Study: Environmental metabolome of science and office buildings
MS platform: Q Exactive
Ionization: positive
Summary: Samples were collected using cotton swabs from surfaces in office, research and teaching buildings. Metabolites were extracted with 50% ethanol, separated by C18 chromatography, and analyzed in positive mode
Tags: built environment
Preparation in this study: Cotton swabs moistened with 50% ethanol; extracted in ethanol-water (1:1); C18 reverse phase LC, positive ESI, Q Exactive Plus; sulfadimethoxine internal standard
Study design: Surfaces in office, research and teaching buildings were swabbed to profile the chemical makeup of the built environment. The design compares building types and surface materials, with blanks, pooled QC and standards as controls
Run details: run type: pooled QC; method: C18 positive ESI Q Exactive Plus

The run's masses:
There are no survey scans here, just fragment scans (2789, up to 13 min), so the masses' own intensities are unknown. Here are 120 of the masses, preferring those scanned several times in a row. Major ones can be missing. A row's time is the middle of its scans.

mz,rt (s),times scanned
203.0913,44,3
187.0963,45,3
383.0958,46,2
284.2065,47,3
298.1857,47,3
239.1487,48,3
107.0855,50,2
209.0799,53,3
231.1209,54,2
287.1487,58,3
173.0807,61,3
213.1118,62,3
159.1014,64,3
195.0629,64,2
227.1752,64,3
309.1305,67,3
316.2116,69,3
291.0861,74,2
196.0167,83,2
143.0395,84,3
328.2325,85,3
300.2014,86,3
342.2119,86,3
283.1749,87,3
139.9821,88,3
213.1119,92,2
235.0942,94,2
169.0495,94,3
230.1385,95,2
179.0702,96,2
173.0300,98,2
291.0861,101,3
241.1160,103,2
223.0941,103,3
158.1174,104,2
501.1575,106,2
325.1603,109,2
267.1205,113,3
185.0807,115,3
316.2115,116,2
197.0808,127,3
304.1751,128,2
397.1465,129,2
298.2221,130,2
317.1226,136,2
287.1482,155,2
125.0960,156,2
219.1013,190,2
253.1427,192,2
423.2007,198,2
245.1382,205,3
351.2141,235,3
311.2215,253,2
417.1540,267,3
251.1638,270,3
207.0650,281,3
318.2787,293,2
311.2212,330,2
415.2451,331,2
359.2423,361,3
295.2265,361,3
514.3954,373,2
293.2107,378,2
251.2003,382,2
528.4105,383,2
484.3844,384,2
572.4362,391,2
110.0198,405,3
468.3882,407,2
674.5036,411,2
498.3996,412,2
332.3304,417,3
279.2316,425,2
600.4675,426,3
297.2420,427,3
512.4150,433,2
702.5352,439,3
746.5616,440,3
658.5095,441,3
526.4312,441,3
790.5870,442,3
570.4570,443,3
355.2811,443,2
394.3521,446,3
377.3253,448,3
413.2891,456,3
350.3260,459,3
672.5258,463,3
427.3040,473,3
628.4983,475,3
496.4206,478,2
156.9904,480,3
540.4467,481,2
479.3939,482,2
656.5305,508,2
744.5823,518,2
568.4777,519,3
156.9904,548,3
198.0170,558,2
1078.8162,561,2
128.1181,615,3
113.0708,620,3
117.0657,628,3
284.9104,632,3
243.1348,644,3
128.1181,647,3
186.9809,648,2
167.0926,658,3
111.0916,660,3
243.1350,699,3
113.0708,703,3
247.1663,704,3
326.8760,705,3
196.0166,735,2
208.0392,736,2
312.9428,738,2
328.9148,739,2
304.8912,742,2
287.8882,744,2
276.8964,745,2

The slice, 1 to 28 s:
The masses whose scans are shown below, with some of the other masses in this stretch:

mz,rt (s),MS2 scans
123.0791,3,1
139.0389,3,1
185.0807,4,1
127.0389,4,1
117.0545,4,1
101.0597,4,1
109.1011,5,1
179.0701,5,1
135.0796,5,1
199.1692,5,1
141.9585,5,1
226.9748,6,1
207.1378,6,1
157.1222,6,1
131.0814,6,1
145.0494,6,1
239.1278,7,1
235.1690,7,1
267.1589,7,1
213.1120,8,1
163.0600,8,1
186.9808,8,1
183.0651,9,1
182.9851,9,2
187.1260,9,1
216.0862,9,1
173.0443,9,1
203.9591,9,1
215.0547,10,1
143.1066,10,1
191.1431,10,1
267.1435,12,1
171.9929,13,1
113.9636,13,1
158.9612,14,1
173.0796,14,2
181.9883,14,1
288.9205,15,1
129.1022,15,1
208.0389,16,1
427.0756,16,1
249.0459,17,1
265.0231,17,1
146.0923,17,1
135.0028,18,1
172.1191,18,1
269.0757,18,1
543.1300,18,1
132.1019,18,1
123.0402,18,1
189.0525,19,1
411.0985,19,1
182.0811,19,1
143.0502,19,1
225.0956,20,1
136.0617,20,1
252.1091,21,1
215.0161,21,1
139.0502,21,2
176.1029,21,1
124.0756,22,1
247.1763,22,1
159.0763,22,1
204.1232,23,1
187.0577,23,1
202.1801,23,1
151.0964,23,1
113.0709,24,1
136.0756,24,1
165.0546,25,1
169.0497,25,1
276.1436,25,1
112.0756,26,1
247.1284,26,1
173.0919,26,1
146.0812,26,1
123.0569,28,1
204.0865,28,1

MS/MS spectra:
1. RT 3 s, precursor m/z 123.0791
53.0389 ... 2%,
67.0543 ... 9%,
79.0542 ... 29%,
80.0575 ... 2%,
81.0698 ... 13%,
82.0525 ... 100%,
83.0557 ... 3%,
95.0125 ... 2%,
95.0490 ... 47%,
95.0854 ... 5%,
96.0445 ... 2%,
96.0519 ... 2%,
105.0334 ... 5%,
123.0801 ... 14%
The ion is C8H11O+.

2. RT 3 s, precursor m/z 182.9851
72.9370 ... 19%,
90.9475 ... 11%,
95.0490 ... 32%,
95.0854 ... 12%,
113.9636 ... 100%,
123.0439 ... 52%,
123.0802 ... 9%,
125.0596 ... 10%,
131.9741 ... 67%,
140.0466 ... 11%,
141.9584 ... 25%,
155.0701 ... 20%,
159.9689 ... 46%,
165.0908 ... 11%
Likely iron adduct ion: FeC5H7N2O2+. Estimated probability 0.88.

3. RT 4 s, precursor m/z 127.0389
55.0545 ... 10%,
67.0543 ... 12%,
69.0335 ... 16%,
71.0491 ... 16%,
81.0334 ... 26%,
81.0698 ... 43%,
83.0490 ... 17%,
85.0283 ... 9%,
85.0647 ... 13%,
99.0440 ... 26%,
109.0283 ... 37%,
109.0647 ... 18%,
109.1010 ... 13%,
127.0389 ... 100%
The ion is C6H7O3+. Estimated probability 0.99.
Peaks:
- 127.0389 C6H7O3+ (precursor)
- 109.0283 C6H5O2+ loss of H2O
- 99.0440 C5H7O2+ loss of CO
- 85.0283 C4H5O2+ loss of C2H2O
- 83.0490 C5H7O+ loss of CO2
- 81.0334 C5H5O+ loss of CH2O2
- 71.0491 C4H7O+ loss of C2O2
- 69.0335 C4H5O+ loss of C2H2O2
- 55.0545 C4H7+ loss of C2O3

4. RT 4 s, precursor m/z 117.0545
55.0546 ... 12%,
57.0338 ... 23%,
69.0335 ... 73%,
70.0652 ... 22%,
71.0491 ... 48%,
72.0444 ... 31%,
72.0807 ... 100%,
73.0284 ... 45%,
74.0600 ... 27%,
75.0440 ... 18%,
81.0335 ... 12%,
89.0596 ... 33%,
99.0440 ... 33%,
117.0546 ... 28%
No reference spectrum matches. No formula scored well. Losses from the precursor: H2O to 99.0440, CO to 89.0596, CH2O2 to 71.0491, C2H4O2 to 57.0338. Low-mass fragments fit 99.0440 C5H7O2+, 89.0596 C4H9O2+, 75.0440 C3H7O2+, 73.0284 C3H5O2+, 72.0444 C3H6NO+, 71.0491 C4H7O+, 69.0335 C4H5O+, 57.0338 C3H5O+, 55.0546 C4H7+.

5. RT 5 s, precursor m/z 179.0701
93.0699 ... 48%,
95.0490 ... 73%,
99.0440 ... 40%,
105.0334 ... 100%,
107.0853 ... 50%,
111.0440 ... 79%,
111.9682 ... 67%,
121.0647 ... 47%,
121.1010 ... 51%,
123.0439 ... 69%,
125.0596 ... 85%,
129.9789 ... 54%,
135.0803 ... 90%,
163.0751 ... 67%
Ion C10H11O3+, likely [M+H]+ of C10H10O3; structure open. Estimated probability 0.84.
Peaks:
- 135.0803 C9H11O+ loss of CO2
- 125.0596 C7H9O2+ loss of C3H2O
- 123.0439 C7H7O2+ loss of C3H4O
- 121.0647 C8H9O+ loss of C2H2O2
- 111.0440 C6H7O2+ loss of C4H4O
- 107.0853 C8H11+ loss of C2O3
- 105.0334 C7H5O+ loss of C3H6O2
- 99.0440 C5H7O2+ loss of C5H4O
- 95.0490 C6H7O+ loss of C4H4O2
- 93.0699 C7H9+ loss of C3H2O3
Structure candidates for C10H10O3 [M+H]+, most likely first:
- O=C(OCC=CO)c1ccccc1 (in silico) 0.13
- Ethyl benzoylformate, CCOC(=O)C(=O)c1ccccc1 0.09
- oxiran-2-ylmethyl benzoate, O=C(OCC1CO1)c1ccccc1 0.05
- 1-oxopropan-2-yl benzoate, CC(C=O)OC(=O)c1ccccc1 0.04
- something else 0.69

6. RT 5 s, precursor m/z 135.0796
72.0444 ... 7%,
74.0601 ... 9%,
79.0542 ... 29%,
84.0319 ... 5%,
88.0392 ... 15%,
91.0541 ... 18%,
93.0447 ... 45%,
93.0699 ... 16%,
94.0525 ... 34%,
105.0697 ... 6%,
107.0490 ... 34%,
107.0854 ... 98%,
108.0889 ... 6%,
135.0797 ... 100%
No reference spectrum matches. No formula scored well. Losses from the precursor: CO to 107.0854, C2H4 to 107.0490, C2H2O to 93.0699. Low-mass fragments fit 107.0854 C8H11+, 107.0490 C7H7O+, 105.0697 C8H9+, 93.0699 C7H9+, 93.0447 C5H5N2+, 91.0541 C7H7+, 79.0542 C6H7+.

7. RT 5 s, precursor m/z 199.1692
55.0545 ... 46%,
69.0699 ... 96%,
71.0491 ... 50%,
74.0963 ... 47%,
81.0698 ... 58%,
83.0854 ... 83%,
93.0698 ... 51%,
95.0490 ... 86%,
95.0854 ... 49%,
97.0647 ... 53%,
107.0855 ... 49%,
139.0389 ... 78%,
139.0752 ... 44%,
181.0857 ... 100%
Ion C12H23O2+, likely [M+H]+ of C12H22O2; structure open. Estimated probability 0.85.
Peaks:
- 107.0855 C8H11+
- 97.0647 C6H9O+
- 95.0854 C7H11+
- 95.0490 C6H7O+
- 93.0698 C7H9+
- 83.0854 C6H11+
- 81.0698 C6H9+
- 71.0491 C4H7O+
- 69.0699 C5H9+
- 55.0545 C4H7+
Structure candidates for C12H22O2 [M+H]+, most likely first:
- 5-Dodecanolide, CCCCCCCC1CCCC(=O)O1 0.14
- 3Z-Decenyl acetate, CCCCCCC=CCCOC(C)=O 0.04
- something else 0.82

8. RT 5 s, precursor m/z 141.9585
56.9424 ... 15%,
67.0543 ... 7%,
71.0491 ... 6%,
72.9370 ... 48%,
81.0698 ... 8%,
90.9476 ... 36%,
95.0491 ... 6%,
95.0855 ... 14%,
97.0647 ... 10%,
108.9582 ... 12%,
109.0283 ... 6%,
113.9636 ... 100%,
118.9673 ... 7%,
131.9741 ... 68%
Reads as inorganic or metal-containing ion. Estimated probability 0.80.

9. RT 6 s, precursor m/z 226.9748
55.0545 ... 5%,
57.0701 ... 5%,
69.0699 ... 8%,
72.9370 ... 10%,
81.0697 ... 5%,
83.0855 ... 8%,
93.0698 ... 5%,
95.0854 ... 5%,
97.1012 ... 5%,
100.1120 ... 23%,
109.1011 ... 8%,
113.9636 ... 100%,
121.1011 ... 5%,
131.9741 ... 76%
Likely iron adduct ion: FeC6H7N2O4+. Estimated probability 0.68.

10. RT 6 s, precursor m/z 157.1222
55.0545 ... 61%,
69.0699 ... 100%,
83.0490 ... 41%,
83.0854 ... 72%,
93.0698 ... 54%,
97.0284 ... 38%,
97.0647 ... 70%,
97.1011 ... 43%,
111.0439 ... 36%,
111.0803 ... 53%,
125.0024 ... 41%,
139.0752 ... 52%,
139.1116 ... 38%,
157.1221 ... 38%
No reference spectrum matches. No formula scored well. Losses from the precursor: H2O to 139.1116, C2H6O to 111.0803, C2H4O2 to 97.1011. Low-mass fragments fit 139.1116 C9H15O+, 111.0803 C7H11O+, 97.1011 C7H13+, 97.0647 C6H9O+, 83.0854 C6H11+, 83.0490 C5H7O+, 69.0699 C5H9+, 55.0545 C4H7+.

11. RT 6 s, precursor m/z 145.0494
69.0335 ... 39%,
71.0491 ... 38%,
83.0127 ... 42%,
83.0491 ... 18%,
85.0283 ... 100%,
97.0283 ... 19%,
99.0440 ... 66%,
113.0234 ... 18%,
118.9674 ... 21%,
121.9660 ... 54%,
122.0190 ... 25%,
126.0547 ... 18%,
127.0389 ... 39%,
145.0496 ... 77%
The ion is C6H9O4+. Estimated probability 1.00.
Peaks:
- 145.0496 C6H9O4+ (precursor)
- 127.0389 C6H7O3+ loss of H2O
- 113.0234 C5H5O3+ loss of CH4O
- 99.0440 C5H7O2+ loss of CH2O2
- 97.0283 C5H5O2+ loss of CH4O2
- 85.0283 C4H5O2+ loss of C2H4O2
- 83.0491 C5H7O+ loss of CH2O3
- 83.0127 C4H3O2+ loss of C2H6O2
- 71.0491 C4H7O+ loss of C2H2O3
- 69.0335 C4H5O+ loss of C2H4O3

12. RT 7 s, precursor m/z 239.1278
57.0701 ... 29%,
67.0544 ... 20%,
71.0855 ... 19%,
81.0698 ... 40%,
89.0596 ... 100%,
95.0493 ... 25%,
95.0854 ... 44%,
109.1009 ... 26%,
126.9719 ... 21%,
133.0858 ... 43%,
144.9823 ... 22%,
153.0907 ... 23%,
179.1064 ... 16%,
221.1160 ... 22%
Ion C13H19O4+, likely [M+H]+ of C13H18O4; structure open. Estimated probability 0.93.
Peaks:
- 221.1160 C13H17O3+ loss of H2O
- 179.1064 C11H15O2+ loss of C2H4O2
- 153.0907 C9H13O2+ loss of C4H6O2
- 133.0858 C6H13O3+
- 109.1009 C8H13+
- 95.0854 C7H11+
- 95.0493 C6H7O+
- 89.0596 C4H9O2+
- 81.0698 C6H9+
- 71.0855 C5H11+
- 67.0544 C5H7+
- 57.0701 C4H9+

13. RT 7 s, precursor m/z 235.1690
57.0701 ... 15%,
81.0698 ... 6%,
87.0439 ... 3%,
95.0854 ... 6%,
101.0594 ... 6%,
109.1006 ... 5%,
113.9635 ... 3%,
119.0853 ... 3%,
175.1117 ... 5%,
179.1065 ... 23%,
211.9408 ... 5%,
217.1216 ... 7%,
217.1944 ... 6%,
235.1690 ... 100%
Ion C15H23O2+, likely [M+H]+ of C15H22O2; structure open. Estimated probability 0.86.
Peaks:
- 235.1690 C15H23O2+ (precursor)
- 179.1065 C11H15O2+ loss of C4H8
- 175.1117 C12H15O+ loss of C3H8O
- 119.0853 C9H11+
- 109.1006 C8H13+
- 101.0594 C5H9O2+
- 95.0854 C7H11+
- 87.0439 C4H7O2+
- 81.0698 C6H9+
- 57.0701 C4H9+

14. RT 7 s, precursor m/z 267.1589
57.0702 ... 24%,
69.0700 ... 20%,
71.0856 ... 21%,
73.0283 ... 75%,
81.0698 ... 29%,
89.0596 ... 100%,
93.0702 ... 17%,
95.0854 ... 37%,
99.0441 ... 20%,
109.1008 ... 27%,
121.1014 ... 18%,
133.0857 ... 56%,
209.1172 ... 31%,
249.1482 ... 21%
The ion is C15H23O4+. Estimated probability 0.99.
Peaks:
- 249.1482 C15H21O3+ loss of H2O
- 209.1172 C12H17O3+ loss of C3H6O
- 121.1014 C9H13+
- 109.1008 C8H13+
- 99.0441 C5H7O2+
- 95.0854 C7H11+
- 93.0702 C7H9+
- 81.0698 C6H9+
- 73.0283 C3H5O2+
- 71.0856 C5H11+
- 69.0700 C5H9+
- 57.0702 C4H9+

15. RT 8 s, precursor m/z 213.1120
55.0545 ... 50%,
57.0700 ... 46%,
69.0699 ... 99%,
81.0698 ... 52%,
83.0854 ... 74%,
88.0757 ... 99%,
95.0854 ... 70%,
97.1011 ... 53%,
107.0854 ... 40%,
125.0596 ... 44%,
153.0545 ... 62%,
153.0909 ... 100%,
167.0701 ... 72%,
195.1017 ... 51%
Ion C11H17O4+, likely [M+H]+ of C11H16O4; structure open. Estimated probability 0.93.
Peaks:
- 195.1017 C11H15O3+ loss of H2O
- 167.0701 C9H11O3+ loss of C2H6O
- 153.0909 C9H13O2+ loss of C2H4O2
- 153.0545 C8H9O3+ loss of C3H8O
- 125.0596 C7H9O2+ loss of C4H8O2
- 107.0854 C8H11+
- 97.1011 C7H13+
- 95.0854 C7H11+
- 83.0854 C6H11+
- 81.0698 C6H9+
- 69.0699 C5H9+
- 57.0700 C4H9+
- 55.0545 C4H7+

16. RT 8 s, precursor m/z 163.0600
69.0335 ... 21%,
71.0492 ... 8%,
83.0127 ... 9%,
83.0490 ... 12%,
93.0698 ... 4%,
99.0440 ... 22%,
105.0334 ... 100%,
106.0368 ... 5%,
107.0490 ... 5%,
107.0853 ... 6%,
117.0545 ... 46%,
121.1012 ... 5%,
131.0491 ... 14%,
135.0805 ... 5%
The ion is C6H11O5+.

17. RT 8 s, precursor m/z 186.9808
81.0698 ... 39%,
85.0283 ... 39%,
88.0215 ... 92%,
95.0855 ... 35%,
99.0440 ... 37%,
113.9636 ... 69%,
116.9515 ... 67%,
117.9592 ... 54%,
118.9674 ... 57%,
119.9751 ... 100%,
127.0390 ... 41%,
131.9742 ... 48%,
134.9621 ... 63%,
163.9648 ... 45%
Reads as inorganic or metal-containing ion. Estimated probability 0.80.

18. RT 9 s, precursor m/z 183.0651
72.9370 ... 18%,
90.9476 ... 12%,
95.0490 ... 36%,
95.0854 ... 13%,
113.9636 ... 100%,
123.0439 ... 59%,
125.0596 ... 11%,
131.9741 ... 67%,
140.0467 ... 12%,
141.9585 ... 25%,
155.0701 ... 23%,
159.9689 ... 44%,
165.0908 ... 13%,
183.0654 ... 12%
Ion C9H11O4+, likely [M+H]+ of C9H10O4; structure open. Some main peaks are unassigned, so the spectrum may be mixed.

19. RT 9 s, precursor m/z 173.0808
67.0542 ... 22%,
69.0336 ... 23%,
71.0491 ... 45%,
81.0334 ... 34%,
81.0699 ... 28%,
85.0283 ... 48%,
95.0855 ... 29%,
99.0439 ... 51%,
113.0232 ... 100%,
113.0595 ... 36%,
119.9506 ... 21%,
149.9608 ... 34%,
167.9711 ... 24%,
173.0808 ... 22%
The ion is C8H13O4+. Estimated probability 0.99.
Peaks:
- 173.0808 C8H13O4+ (precursor)
- 113.0595 C6H9O2+ loss of C2H4O2
- 113.0232 C5H5O3+ loss of C3H8O
- 99.0439 C5H7O2+ loss of C3H6O2
- 95.0855 C7H11+ loss of CH2O4
- 85.0283 C4H5O2+ loss of C4H8O2
- 81.0699 C6H9+ loss of C2H4O4
- 81.0334 C5H5O+ loss of C3H8O3
- 71.0491 C4H7O+
- 69.0336 C4H5O+
- 67.0542 C5H7+

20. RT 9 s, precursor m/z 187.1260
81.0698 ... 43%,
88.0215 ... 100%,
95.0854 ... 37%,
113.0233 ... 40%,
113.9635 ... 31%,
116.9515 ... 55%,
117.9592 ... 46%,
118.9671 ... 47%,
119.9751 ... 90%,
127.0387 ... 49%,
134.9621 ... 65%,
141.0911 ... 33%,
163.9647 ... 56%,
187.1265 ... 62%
Reads as inorganic or metal-containing ion. This scan alone may not settle the call. Estimated probability 0.78.

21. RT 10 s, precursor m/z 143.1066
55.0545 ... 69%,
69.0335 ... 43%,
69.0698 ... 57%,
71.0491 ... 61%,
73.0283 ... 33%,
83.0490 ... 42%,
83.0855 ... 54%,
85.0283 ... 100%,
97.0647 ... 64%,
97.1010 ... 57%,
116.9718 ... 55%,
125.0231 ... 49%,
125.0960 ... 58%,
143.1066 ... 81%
The ion is C8H15O2+. Estimated probability 1.00.
Peaks:
- 143.1066 C8H15O2+ (precursor)
- 125.0960 C8H13O+ loss of H2O
- 97.1010 C7H13+ loss of CH2O2
- 97.0647 C6H9O+ loss of C2H6O
- 85.0283 C4H5O2+ loss of C4H10
- 83.0855 C6H11+ loss of C2H4O2
- 83.0490 C5H7O+ loss of C3H8O
- 73.0283 C3H5O2+ loss of C5H10
- 71.0491 C4H7O+ loss of C4H8O
- 69.0698 C5H9+ loss of C3H6O2
- 69.0335 C4H5O+ loss of C4H10O
- 55.0545 C4H7+ loss of C4H8O2

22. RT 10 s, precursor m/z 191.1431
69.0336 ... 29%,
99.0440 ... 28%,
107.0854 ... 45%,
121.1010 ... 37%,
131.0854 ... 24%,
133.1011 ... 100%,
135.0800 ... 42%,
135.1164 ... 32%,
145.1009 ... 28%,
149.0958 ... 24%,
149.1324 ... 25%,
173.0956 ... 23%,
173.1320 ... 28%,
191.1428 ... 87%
The ion is C13H19O+. Estimated probability 1.00.
Peaks:
- 191.1428 C13H19O+ (precursor)
- 173.1320 C13H17+ loss of H2O
- 149.1324 C11H17+ loss of C2H2O
- 149.0958 C10H13O+ loss of C3H6
- 145.1009 C11H13+ loss of C2H6O
- 135.1164 C10H15+ loss of C3H4O
- 135.0800 C9H11O+ loss of C4H8
- 133.1011 C10H13+ loss of C3H6O
- 131.0854 C10H11+ loss of C3H8O
- 121.1010 C9H13+ loss of C4H6O
- 107.0854 C8H11+ loss of C5H8O
- 69.0336 C4H5O+

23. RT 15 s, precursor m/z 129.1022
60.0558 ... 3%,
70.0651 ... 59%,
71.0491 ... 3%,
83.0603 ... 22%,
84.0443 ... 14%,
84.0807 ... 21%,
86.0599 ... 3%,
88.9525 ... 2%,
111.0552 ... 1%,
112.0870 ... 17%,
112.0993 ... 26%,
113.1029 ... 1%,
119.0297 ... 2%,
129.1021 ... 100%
The ion is C6H13N2O+. Estimated probability 1.00.
Peaks:
- 129.1021 C6H13N2O+ (precursor)
- 86.0599 C4H8NO+ loss of C2H5N
- 84.0807 C5H10N+ loss of CH3NO
- 84.0443 C4H6NO+ loss of C2H7N
- 83.0603 C4H7N2+ loss of C2H6O
- 71.0491 C4H7O+ loss of C2H6N2
- 70.0651 C4H8N+ loss of C2H5NO

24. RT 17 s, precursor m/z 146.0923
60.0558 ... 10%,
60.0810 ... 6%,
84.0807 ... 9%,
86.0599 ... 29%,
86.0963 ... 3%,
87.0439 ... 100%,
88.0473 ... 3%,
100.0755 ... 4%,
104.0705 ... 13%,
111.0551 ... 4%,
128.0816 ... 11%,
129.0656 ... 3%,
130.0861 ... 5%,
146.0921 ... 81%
Putatively 4-guanidinobutanoic acid (C5H11N3O2, [M+H]+): N=C(N)NCCCC(=O)O. Class: Carboxylic acids and derivatives.
Peaks:
- 146.0921 C5H12N3O2+ (precursor)
- 129.0656 C5H9N2O2+ loss of NH3
- 128.0816 C5H10N3O+ loss of H2O
- 111.0551 C5H7N2O+ loss of H2O + NH3
- 104.0705 C4H10NO2+ loss of CH2N2
- 87.0439 C4H7O2+ loss of CH5N3
- 86.0599 C4H8NO+ loss of CH4N2O
- 60.0810 C3H10N+ loss of C2H2N2O2

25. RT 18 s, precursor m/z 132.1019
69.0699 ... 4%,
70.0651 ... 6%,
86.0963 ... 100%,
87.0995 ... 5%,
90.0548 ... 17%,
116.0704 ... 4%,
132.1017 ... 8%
The ion is C6H14NO2+. Estimated probability 1.00.
Peaks:
- 132.1017 C6H14NO2+ (precursor)
- 90.0548 C3H8NO2+ loss of C3H6
- 86.0963 C5H12N+ loss of CH2O2
- 70.0651 C4H8N+ loss of C2H6O2
- 69.0699 C5H9+ loss of CH5NO2

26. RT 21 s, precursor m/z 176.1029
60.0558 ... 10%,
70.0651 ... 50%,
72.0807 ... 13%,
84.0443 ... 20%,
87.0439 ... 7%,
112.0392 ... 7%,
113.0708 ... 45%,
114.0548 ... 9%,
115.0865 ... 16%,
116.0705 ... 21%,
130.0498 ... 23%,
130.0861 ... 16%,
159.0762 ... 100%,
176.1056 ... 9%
C6H13N3O3, [M+H]+: Citrulline or an isomer (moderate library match). N(CCCC(N)C(=O)O)C(N)=O. Class: Carboxylic acids and derivatives.
Peaks:
- 159.0762 C6H11N2O3+ loss of NH3
- 116.0705 C5H10NO2+ loss of CH4N2O
- 115.0865 C5H11N2O+ loss of CH3NO2
- 114.0548 C5H8NO2+ loss of CH6N2O
- 113.0708 C5H9N2O+ loss of CH5NO2
- 70.0651 C4H8N+

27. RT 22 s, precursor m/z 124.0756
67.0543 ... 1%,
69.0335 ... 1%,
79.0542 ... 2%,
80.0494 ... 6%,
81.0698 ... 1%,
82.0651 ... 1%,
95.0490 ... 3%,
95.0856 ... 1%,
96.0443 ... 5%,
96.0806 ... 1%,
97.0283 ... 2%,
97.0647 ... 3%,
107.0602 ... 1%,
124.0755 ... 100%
The ion is C7H10NO+. Estimated probability 0.97.
Peaks:
- 124.0755 C7H10NO+ (precursor)
- 97.0647 C6H9O+ loss of HCN
- 96.0806 C6H10N+ loss of CO
- 96.0443 C5H6NO+ loss of C2H4
- 95.0490 C6H7O+ loss of CH3N
- 82.0651 C5H8N+ loss of C2H2O
- 81.0698 C6H9+ loss of HNCO
- 80.0494 C5H6N+ loss of C2H4O
- 79.0542 C6H7+ loss of CH3NO
- 69.0335 C4H5O+ loss of C3H5N
- 67.0543 C5H7+ loss of C2H3NO

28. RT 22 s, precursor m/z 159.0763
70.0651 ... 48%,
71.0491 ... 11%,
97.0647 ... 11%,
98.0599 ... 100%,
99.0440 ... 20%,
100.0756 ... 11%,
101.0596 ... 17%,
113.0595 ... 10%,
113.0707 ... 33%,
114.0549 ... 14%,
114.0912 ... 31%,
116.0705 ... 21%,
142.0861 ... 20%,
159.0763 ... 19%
Comes out with scan 26, and the two masses fit one molecule, C6H13N3O3, as [M+H]+ there and [M+H-NH3]+ here. So this ion is probably C6H11N2O3+.
Peaks:
- 159.0763 C6H11N2O3+ (precursor)
- 116.0705 C5H10NO2+ loss of HNCO
- 114.0549 C5H8NO2+ loss of CH3NO
- 113.0707 C5H9N2O+ loss of CH2O2
- 101.0596 C5H9O2+ loss of CH2N2O
- 100.0756 C5H10NO+ loss of CHNO2
- 99.0440 C5H7O2+ loss of CH4N2O
- 98.0599 C5H8NO+ loss of CH3NO2
- 71.0491 C4H7O+ loss of C2H4N2O2
- 70.0651 C4H8N+ loss of C2H3NO3

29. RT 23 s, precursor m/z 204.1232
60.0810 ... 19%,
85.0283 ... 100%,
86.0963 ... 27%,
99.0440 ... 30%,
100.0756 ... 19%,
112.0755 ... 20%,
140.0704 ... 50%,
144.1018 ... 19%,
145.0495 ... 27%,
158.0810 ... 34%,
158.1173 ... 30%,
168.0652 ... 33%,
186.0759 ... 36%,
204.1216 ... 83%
The ion is C9H18NO4+. Estimated probability 1.00.
Peaks:
- 204.1216 C9H18NO4+ (precursor)
- 158.1173 C8H16NO2+ loss of CH2O2
- 158.0810 C7H12NO3+ loss of C2H6O
- 145.0495 C6H9O4+ loss of C3H9N
- 144.1018 C7H14NO2+ loss of C2H4O2
- 140.0704 C7H10NO2+
- 112.0755 C6H10NO+ loss of C3H8O3
- 100.0756 C5H10NO+
- 99.0440 C5H7O2+
- 86.0963 C5H12N+
- 85.0283 C4H5O2+
- 60.0810 C3H10N+

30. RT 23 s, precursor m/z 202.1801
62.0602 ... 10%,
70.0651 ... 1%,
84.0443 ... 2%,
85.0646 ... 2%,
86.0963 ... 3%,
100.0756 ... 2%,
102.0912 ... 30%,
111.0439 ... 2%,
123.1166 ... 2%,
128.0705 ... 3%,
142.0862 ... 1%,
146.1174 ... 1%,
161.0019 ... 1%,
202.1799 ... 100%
C11H23NO2, [M+H]+: 4-Hydroxy-1-(2-hydroxyethyl)-2,2,6,6-tetramethylpiperidine or an isomer (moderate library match). C1(O)CC(C)(C)N(CCO)C(C)(C)C1.
Peaks:
- 202.1799 C11H24NO2+ (precursor)
- 146.1174 C7H16NO2+ loss of C4H8
- 123.1166 C9H15+
- 102.0912 C5H12NO+
- 85.0646 C5H9O+
- 62.0602 C2H8NO+

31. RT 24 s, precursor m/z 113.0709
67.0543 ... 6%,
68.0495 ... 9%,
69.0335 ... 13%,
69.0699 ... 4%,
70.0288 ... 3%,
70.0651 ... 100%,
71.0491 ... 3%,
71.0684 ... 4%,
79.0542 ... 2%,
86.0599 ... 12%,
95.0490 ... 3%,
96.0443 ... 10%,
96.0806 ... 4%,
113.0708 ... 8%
The ion is C5H9N2O+. Possibly formed in the source. Estimated probability 1.00.
Peaks:
- 113.0708 C5H9N2O+ (precursor)
- 96.0443 C5H6NO+ loss of NH3
- 86.0599 C4H8NO+ loss of HCN
- 70.0651 C4H8N+ loss of HNCO
- 69.0335 C4H5O+ loss of CH4N2
- 68.0495 C4H6N+ loss of CH3NO

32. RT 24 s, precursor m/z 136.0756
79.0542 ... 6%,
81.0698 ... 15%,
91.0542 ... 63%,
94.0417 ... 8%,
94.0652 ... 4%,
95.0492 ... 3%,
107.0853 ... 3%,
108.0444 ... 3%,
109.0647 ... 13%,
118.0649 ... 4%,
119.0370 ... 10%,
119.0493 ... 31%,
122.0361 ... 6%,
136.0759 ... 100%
The ion is C8H10NO+. Possibly formed in the source. Estimated probability 1.00.
Peaks:
- 136.0759 C8H10NO+ (precursor)
- 119.0493 C8H7O+ loss of NH3
- 118.0649 C8H8N+ loss of H2O
- 109.0647 C7H9O+ loss of HCN
- 108.0444 C6H6NO+ loss of C2H4
- 95.0492 C6H7O+ loss of C2H3N
- 94.0652 C6H8N+ loss of C2H2O
- 94.0417 C6H6O+•
- 91.0542 C7H7+ loss of CH3NO
- 81.0698 C6H9+ loss of C2HNO
- 79.0542 C6H7+ loss of C2H3NO

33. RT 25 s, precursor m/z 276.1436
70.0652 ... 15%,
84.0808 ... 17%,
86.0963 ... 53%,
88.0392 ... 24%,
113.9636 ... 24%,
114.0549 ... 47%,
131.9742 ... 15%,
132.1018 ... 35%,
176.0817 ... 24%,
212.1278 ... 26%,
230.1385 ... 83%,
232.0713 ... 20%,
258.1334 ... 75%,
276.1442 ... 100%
The ion is C12H22NO6+. Estimated probability 0.96.
Peaks:
- 276.1442 C12H22NO6+ (precursor)
- 258.1334 C12H20NO5+ loss of H2O
- 230.1385 C11H20NO4+ loss of CH2O2
- 212.1278 C11H18NO3+ loss of CH2O2 + H2O
- 132.1018 C6H14NO2+
- 114.0549 C5H8NO2+
- 88.0392 C3H6NO2+
- 86.0963 C5H12N+
- 84.0808 C5H10N+
- 70.0652 C4H8N+

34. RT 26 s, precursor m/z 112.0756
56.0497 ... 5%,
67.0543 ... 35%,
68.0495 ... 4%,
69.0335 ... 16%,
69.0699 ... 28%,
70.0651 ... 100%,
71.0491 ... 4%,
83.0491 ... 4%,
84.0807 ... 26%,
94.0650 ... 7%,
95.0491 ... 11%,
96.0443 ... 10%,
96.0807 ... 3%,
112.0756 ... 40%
The ion is C6H10NO+. Estimated probability 0.99.
Peaks:
- 112.0756 C6H10NO+ (precursor)
- 96.0443 C5H6NO+ loss of CH4
- 95.0491 C6H7O+ loss of NH3
- 94.0650 C6H8N+ loss of H2O
- 84.0807 C5H10N+ loss of CO
- 71.0491 C4H7O+ loss of C2H3N
- 70.0651 C4H8N+ loss of C2H2O
- 69.0699 C5H9+ loss of HNCO
- 69.0335 C4H5O+ loss of C2H5N
- 68.0495 C4H6N+ loss of C2H4O
- 67.0543 C5H7+ loss of CH3NO
- 56.0497 C3H6N+ loss of C3H4O

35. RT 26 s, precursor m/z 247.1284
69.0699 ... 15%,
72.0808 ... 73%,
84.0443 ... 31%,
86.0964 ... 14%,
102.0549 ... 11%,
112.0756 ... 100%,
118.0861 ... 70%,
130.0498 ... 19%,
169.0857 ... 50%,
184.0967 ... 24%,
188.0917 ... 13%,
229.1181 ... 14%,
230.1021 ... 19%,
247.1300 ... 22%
Ion C10H19N2O5+, likely [M+H]+ of C10H18N2O5; structure open. Estimated probability 0.98. Likely class: Carboxylic acids and derivatives.
Peaks:
- 247.1300 C10H19N2O5+ (precursor)
- 230.1021 C10H16NO5+ loss of NH3
- 229.1181 C10H17N2O4+ loss of H2O
- 188.0917 C8H14NO4+ loss of C2H5NO
- 184.0967 C9H14NO3+ loss of CH5NO2
- 169.0857 C9H13O3+ loss of CH6N2O2
- 130.0498 C5H8NO3+
- 118.0861 C5H12NO2+
- 112.0756 C6H10NO+
- 102.0549 C4H8NO2+
- 86.0964 C5H12N+
- 84.0443 C4H6NO+
- 72.0808 C4H10N+
- 69.0699 C5H9+
Structure candidates for C10H18N2O5 [M+H]+, most likely first:
- gamma-glutamylvaline, CC(C)C(NC(=O)CCC(N)C(=O)O)C(=O)O 0.10
- something else 0.90

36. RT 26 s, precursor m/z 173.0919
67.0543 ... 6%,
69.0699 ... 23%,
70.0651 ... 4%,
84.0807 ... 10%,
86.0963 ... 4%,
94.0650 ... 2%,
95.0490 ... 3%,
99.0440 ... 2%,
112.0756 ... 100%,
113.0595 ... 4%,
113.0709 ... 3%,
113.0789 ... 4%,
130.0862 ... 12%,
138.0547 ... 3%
Ion C7H13N2O3+, likely [M+H]+ of C7H12N2O3; structure open. Estimated probability 0.73.
Peaks:
- 130.0862 C6H12NO2+ loss of HNCO
- 113.0595 C6H9O2+ loss of CH4N2O
- 112.0756 C6H10NO+ loss of CH3NO2
- 84.0807 C5H10N+ loss of C2H3NO3
- 70.0651 C4H8N+
- 69.0699 C5H9+
- 67.0543 C5H7+

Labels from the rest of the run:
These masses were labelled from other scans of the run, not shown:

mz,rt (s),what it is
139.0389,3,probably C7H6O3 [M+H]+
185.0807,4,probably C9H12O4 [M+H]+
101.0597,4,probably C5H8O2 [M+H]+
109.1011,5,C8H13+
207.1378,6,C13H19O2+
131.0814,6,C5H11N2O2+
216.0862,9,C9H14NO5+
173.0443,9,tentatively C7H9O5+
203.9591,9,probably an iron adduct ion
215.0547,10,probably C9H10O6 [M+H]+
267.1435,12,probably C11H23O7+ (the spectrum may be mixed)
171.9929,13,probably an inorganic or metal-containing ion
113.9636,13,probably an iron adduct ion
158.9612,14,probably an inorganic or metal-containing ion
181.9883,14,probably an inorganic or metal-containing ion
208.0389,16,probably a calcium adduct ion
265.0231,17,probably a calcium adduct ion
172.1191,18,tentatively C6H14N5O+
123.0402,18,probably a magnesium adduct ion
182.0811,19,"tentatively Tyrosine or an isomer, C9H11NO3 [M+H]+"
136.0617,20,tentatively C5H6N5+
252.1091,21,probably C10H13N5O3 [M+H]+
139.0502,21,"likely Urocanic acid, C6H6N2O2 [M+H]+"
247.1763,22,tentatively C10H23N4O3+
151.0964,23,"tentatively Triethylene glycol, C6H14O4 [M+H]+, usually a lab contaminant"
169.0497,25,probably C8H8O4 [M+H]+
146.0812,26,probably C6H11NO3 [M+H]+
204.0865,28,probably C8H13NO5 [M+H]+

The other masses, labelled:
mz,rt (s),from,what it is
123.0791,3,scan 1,probably C8H11O+
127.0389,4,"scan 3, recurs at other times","C6H7O3+ (perhaps background, or a peak's tail)"
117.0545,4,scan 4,unknown
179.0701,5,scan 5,probably C10H10O3 [M+H]+
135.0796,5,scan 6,unknown
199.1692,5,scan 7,probably C12H22O2 [M+H]+
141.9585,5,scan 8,probably an inorganic or metal-containing ion
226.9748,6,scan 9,probably an iron adduct ion
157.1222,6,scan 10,unknown
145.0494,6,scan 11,C6H9O4+
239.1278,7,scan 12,probably C13H18O4 [M+H]+
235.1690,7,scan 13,probably C15H22O2 [M+H]+
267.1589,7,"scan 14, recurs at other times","C15H23O4+ (perhaps background, or a peak's tail)"
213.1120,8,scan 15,probably C11H16O4 [M+H]+
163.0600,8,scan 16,probably C6H11O5+
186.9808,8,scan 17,probably an inorganic or metal-containing ion
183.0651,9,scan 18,probably C9H10O4 [M+H]+ (the spectrum may be mixed)
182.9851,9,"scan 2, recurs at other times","probably an iron adduct ion (perhaps background, or a peak's tail)"
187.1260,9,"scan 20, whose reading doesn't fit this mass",unknown
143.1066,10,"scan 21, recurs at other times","C8H15O2+ (perhaps background, or a peak's tail)"
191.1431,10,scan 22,C13H19O+
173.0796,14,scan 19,C8H13O4+
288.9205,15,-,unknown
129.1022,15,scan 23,C6H13N2O+
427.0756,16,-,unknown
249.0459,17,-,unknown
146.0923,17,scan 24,"putatively 4-guanidinobutanoic acid, C5H11N3O2 [M+H]+"
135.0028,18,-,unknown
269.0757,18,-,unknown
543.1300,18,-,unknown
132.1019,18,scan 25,C6H14NO2+
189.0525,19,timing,"probably [M+K]+ of the molecule that gives 151.0964 (tentatively Triethylene glycol), usually a lab contaminant"
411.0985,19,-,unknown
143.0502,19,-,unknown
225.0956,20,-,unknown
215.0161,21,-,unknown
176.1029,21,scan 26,"tentatively Citrulline or an isomer, C6H13N3O3 [M+H]+"
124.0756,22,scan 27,C7H10NO+
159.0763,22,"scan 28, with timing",probably [M+H-NH3]+ of the molecule that gives 176.1029 (tentatively Citrulline or an isomer)
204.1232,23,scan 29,C9H18NO4+
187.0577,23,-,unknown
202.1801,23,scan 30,"tentatively 4-Hydroxy-1-(2-hydroxyethyl)-2,2,6,6-tetramethylpiperidine or an isomer, C11H23NO2 [M+H]+, usually a lab contaminant"
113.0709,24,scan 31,C5H9N2O+
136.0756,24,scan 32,C8H10NO+
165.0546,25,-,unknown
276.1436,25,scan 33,C12H22NO6+
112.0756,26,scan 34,C6H10NO+
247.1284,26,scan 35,probably C10H18N2O5 [M+H]+
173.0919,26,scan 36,probably C7H12N2O3 [M+H]+
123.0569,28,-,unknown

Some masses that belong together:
- At 21 s, 2 masses probably come from one molecule, tentatively Citrulline or an isomer (C6H13N3O3): 176.1029 [M+H]+ and 159.0763 [M+H-NH3]+.
- At 23 s, 2 masses probably come from one molecule, tentatively Triethylene glycol (C6H14O4), usually a lab contaminant: 151.0964 [M+H]+ and 189.0525 [M+K]+.